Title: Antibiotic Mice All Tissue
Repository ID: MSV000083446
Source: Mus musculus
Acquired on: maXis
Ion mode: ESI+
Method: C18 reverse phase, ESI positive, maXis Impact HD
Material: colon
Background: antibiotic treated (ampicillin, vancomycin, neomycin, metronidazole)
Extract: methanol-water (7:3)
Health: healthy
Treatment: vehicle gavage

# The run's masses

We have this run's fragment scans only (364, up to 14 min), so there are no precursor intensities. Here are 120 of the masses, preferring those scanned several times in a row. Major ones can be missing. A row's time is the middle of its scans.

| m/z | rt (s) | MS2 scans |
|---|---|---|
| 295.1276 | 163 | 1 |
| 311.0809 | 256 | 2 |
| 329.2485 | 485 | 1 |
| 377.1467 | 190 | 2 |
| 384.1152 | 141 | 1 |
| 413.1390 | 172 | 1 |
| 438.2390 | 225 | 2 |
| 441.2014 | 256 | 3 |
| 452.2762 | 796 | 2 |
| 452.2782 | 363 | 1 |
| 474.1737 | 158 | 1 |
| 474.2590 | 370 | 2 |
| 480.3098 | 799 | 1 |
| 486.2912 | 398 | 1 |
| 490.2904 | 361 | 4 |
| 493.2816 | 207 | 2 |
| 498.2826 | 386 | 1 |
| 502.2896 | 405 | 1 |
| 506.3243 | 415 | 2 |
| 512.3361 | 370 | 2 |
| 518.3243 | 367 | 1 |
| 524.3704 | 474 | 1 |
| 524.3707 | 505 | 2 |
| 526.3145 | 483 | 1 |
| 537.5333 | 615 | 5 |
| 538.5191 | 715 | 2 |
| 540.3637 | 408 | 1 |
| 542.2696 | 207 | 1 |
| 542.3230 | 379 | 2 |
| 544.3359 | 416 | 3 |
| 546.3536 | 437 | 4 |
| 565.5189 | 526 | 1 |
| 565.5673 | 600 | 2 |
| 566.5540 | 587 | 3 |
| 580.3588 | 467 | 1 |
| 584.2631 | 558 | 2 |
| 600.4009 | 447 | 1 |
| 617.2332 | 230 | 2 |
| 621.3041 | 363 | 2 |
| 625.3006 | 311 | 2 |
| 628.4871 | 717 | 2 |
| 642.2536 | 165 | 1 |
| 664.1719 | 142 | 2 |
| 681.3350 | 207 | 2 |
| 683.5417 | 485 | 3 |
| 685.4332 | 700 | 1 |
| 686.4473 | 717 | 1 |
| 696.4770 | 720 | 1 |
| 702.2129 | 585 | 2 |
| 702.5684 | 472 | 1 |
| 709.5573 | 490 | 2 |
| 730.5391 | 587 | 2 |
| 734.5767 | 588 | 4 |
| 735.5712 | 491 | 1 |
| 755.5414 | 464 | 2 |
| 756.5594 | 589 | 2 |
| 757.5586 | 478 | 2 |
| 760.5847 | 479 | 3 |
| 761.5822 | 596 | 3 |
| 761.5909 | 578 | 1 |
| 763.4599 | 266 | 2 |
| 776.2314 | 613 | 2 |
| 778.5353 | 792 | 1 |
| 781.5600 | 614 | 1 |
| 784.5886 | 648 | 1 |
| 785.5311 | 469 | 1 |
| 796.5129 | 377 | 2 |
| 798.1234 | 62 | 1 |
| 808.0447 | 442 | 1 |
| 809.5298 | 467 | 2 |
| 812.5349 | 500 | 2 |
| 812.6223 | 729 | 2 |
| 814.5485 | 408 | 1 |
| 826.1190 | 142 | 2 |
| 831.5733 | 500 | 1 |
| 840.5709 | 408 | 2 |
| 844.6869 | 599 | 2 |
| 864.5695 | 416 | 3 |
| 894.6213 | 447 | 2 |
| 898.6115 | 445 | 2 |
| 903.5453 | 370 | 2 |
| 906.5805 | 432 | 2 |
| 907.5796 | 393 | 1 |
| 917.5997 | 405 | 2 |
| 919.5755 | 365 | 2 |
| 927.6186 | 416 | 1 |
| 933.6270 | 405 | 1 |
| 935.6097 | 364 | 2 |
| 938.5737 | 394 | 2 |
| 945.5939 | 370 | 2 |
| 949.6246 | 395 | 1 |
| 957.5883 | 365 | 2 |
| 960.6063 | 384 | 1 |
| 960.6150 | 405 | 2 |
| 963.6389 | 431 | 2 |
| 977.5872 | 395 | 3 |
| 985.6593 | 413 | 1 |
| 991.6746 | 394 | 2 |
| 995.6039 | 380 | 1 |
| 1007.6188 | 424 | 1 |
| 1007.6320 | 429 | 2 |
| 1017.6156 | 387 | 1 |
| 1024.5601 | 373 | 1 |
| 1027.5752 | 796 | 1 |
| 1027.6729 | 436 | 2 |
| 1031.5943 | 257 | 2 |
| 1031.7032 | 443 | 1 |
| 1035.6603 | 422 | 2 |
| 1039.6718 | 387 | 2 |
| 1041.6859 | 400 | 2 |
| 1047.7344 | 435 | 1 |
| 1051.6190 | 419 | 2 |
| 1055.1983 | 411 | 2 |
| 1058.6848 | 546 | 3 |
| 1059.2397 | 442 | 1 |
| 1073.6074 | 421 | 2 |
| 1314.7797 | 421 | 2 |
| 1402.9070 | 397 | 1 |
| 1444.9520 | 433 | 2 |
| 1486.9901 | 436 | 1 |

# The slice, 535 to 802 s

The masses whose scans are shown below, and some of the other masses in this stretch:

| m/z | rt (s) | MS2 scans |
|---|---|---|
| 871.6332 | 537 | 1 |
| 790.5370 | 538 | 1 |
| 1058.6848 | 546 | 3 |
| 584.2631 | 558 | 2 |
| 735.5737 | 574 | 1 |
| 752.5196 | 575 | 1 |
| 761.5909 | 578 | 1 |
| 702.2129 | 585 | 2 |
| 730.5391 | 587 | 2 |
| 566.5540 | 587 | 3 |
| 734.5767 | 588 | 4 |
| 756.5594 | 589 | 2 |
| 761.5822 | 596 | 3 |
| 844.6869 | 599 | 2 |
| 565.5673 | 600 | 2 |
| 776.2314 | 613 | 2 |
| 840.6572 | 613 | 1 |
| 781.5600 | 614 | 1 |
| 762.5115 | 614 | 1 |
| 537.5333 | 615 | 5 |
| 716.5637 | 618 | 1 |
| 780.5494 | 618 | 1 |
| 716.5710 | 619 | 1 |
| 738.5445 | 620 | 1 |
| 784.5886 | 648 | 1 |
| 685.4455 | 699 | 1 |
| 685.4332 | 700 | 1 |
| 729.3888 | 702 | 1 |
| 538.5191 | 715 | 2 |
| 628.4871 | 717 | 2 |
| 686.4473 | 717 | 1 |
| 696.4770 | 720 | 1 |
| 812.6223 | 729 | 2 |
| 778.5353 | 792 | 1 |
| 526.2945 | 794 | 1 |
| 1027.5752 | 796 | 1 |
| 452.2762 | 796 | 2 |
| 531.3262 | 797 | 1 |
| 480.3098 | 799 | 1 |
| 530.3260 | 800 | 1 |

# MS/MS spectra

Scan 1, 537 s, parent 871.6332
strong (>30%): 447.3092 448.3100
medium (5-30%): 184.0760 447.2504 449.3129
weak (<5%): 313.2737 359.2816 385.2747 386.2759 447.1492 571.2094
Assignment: Tentative composition C50H88NaO10+.

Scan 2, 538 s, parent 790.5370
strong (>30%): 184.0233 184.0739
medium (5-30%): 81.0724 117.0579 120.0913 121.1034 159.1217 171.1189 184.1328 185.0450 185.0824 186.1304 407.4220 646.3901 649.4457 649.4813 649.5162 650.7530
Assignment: Composition C45H77NO8P+; not identified further. Estimated probability 0.97. Likely class: Glycerophospholipids.

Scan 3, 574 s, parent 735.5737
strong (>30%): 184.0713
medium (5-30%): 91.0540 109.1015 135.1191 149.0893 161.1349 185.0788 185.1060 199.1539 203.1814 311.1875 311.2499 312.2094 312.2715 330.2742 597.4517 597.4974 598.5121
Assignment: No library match. No confident formula. Fragments with one fitting formula: 109.1015 C8H13+, 91.0540 C7H7+.

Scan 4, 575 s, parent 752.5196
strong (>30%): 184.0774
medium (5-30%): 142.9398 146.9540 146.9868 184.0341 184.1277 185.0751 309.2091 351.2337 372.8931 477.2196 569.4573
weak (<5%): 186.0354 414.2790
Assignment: Tentative composition C42H75NO8P+.

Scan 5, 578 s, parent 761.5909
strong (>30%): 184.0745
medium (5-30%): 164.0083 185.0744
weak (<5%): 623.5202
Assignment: A weak lead: PC 34:1, C42H82NO8P, [M+H]+. What was isolated is the M+1 isotope of that ion. Estimated probability 0.54.

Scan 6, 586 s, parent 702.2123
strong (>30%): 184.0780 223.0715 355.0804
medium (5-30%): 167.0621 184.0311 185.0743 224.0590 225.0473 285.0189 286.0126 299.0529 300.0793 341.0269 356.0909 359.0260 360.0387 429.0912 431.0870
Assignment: Reads as siloxane background ion. A better scan would help confirm this. Estimated probability 0.93.

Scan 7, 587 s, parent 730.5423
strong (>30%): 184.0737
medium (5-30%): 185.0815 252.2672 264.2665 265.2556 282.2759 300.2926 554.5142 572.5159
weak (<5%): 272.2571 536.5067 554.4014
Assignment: Ion C40H77NO8P+, likely [M+H]+ of C40H76NO8P; structure open. Estimated probability 0.92. Likely class: Glycerophospholipids. A better scan would help confirm this.

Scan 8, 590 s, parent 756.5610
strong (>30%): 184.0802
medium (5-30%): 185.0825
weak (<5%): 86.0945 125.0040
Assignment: Tentative composition C41H79N3O7P+. A better scan would help confirm this.

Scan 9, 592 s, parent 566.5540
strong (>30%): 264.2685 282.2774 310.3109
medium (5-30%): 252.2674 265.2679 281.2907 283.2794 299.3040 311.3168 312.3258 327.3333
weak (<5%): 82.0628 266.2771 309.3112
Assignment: Ion C36H72NO3+, likely [M+H]+ of C36H71NO3; structure open. A better scan would help confirm this. Estimated probability 0.74.

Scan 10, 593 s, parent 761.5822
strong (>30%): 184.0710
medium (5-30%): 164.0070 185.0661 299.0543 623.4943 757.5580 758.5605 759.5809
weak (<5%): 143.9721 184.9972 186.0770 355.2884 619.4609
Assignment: Tentative composition C41H82N2O8P+. A better scan would help confirm this.

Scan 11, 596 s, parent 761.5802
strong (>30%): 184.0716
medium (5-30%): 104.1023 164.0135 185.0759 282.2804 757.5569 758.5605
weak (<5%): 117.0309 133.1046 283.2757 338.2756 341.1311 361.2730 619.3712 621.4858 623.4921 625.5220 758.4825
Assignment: Tentative composition C41H82N2O8P+.

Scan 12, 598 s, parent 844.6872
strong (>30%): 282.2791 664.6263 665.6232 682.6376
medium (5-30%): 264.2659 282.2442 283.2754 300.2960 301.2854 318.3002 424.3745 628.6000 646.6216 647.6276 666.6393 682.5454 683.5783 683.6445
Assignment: Ion C48H94NO10+, likely [M+H]+ of C48H93NO10; structure open. Estimated probability 0.84.

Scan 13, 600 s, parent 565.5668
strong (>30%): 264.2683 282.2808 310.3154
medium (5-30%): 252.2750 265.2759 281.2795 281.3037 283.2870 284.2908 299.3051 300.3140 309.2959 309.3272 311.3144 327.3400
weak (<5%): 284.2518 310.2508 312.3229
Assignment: Tentatively N-[2-(hexadecanoylamino)ethyl]octadecanamide, CCCCCCCCCCCCCCCCCC(=O)NCCNC(=O)CCCCCCCCCCCCCCC or a related isomer (C36H72N2O2, [M+H]+). A better scan would help confirm this. Estimated probability 0.60.

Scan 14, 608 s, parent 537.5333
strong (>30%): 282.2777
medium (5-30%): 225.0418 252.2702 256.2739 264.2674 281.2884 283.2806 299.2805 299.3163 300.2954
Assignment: Fragments: 282.2777 C18H36NO+, 264.2674 C18H34N+, 252.2702 C17H34N+. Tentative composition C34H69N2O2+. Estimated probability 0.63.
Candidates for C34H68N2O2 [M+H]+, with the chance of each: N-[2-(hexadecanoylamino)ethyl]hexadecanamide, CCCCCCCCCCCCCCCC(=O)NCCNC(=O)CCCCCCCCCCCCCCC 0.33; N-(2-aminoethyl)-N-hexadecanoylhexadecanamide, CCCCCCCCCCCCCCCC(=O)N(CCN)C(=O)CCCCCCCCCCCCCCC 0.04; other 0.63

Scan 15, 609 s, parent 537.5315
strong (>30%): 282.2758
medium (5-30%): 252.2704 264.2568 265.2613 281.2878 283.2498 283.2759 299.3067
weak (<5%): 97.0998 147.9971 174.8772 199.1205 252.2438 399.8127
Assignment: Tentative composition C34H69N2O2+. A better scan would help confirm this. Much of the strong signal is not assigned to this ion.

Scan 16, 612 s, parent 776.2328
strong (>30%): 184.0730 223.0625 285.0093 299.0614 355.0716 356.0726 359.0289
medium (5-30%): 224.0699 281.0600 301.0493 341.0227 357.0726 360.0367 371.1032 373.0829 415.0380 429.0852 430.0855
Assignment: Reads as siloxane background ion. Estimated probability 0.95.

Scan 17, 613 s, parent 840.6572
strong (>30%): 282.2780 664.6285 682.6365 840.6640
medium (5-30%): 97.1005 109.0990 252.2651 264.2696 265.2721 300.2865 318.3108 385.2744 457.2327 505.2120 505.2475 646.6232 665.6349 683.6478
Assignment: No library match. No confident formula. Mass differences fit C6H8O6 to 664.6285. Fragments with one fitting formula: 97.1005 C7H13+.

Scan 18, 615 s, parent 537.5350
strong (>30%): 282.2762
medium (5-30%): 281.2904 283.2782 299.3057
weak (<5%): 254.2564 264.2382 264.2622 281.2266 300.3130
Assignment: Tentative composition C34H69N2O2+. A better scan would help confirm this. Much of the strong signal is not assigned to this ion.

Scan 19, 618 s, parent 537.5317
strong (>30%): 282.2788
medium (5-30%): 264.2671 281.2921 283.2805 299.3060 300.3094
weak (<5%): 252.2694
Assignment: Assigned ions: 299.3060 C18H39N2O+, 282.2788 C18H36NO+, 264.2671 C18H34N+. Tentatively N-[2-(hexadecanoylamino)ethyl]hexadecanamide, CCCCCCCCCCCCCCCC(=O)NCCNC(=O)CCCCCCCCCCCCCCC or a related isomer (C34H68N2O2, [M+H]+). Estimated probability 0.67. Likely class: Fatty Acyls.

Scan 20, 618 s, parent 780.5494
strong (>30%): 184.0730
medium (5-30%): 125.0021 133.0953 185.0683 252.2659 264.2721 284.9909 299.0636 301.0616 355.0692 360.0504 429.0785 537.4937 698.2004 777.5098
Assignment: Fragments are those of a phosphatidylcholine. Mass fits PC 36:5, C44H78NO8P, as [M+H]+.

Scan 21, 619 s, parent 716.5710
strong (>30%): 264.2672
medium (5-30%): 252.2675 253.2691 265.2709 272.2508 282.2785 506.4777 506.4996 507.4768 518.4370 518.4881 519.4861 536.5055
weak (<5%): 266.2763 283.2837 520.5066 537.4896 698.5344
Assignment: Ion C40H78NO9+, likely [M+H]+ of C40H77NO9; structure open. Estimated probability 0.95. Likely class: Sphingolipids.

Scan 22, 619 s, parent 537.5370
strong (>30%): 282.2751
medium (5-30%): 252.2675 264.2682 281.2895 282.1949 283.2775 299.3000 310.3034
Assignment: Composition C34H69N2O2+; not identified further. A better scan would help confirm this. Much of the strong signal is not assigned to this ion.

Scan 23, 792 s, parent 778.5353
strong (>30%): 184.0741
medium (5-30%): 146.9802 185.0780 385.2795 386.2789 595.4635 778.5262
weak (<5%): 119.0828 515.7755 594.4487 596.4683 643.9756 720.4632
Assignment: [M+H]+ of PC 36:6, C44H76NO8P. Estimated probability 0.95.

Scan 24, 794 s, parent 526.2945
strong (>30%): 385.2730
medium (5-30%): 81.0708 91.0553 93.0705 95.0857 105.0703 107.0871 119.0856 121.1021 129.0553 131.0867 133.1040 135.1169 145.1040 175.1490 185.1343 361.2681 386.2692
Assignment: Tentative composition C27H45NO7P+. Estimated probability 0.84. Likely class: Glycerophospholipids.

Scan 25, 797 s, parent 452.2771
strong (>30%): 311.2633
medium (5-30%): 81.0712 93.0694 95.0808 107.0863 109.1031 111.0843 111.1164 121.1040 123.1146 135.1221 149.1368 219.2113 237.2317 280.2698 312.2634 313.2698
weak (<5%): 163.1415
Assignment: Tentative composition C21H43NO7P+. Much of the strong signal is not assigned to this ion.

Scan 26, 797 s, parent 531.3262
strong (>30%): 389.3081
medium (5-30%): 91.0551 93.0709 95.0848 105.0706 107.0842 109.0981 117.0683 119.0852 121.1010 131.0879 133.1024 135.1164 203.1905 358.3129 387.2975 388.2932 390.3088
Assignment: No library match. No confident formula. Fragments with one fitting formula: 121.1010 C9H13+, 119.0852 C9H11+, 105.0706 C8H9+, 93.0709 C7H9+, 91.0551 C7H7+.

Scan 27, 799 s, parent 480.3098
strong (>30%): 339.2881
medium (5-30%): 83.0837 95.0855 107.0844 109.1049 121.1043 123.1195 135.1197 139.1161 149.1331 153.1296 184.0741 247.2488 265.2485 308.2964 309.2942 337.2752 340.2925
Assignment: Composition C23H47NO7P+; not identified further. Estimated probability 0.97. Likely class: Glycerophospholipids. A better scan would help confirm this.

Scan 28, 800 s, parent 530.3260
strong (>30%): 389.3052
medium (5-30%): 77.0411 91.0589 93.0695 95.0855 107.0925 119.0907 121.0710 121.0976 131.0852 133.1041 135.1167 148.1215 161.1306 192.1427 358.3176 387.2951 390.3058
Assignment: lysophosphatidylethanolamine; LPE 22:4; C27H48NO7P; [M+H]+.

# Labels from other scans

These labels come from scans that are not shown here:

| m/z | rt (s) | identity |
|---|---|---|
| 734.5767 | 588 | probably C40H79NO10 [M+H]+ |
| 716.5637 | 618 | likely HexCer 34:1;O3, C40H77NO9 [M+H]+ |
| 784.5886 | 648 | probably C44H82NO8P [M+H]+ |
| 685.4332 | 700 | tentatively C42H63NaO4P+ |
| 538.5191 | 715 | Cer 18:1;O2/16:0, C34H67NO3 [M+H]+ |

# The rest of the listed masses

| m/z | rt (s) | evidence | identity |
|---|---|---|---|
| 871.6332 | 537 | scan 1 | tentatively C50H88NaO10+ |
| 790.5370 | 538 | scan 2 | C45H77NO8P+ |
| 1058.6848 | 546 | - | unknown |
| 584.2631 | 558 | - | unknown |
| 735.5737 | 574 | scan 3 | unknown |
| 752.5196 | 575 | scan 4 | tentatively C42H75NO8P+ |
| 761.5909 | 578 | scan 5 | perhaps an isotope peak of C42H83NO8P+ |
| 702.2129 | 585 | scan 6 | probably a siloxane background ion |
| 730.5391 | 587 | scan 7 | probably C40H76NO8P [M+H]+ |
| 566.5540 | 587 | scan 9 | probably C36H71NO3 [M+H]+ |
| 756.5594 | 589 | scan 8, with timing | tentatively C41H79N3O7P+, though it may just be [M+Na]+ of the molecule that gives 734.5767 (C40H79NO10) |
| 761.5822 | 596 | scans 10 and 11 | tentatively C41H82N2O8P+ |
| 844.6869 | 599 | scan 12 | probably C48H93NO10 [M+H]+ |
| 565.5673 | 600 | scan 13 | tentatively N-[2-(hexadecanoylamino)ethyl]octadecanamide or an isomer, C36H72N2O2 [M+H]+, usually a lab contaminant |
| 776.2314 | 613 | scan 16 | probably a siloxane background ion |
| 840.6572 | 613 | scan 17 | unknown |
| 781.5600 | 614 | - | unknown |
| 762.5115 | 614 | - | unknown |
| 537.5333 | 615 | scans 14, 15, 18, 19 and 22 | tentatively N-[2-(hexadecanoylamino)ethyl]hexadecanamide or an isomer, C34H68N2O2 [M+H]+, usually a lab contaminant |
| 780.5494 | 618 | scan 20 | PC 36:5, C44H78NO8P [M+H]+ |
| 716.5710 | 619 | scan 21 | probably C40H77NO9 [M+H]+ |
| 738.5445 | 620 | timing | probably [M+Na]+ of the molecule that gives 716.5637 (likely HexCer 34:1;O3) |
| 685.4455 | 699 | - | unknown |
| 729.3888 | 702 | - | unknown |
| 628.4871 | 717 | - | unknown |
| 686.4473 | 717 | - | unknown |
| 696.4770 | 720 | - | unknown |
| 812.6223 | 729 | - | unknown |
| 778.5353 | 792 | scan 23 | PC 36:6, C44H76NO8P [M+H]+ |
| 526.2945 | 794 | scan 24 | tentatively C27H45NO7P+ |
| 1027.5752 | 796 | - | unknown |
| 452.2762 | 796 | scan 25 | tentatively C21H43NO7P+ (the spectrum may be mixed) |
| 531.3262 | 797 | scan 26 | unknown |
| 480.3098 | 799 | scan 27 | probably C23H47NO7P+ |
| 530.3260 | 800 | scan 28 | LPE 22:4, C27H48NO7P [M+H]+ |

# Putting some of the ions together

- At 618 s, 2 masses probably come from one molecule, likely HexCer 34:1;O3 (C40H77NO9): 716.5637 [M+H]+ and 738.5445 [M+Na]+.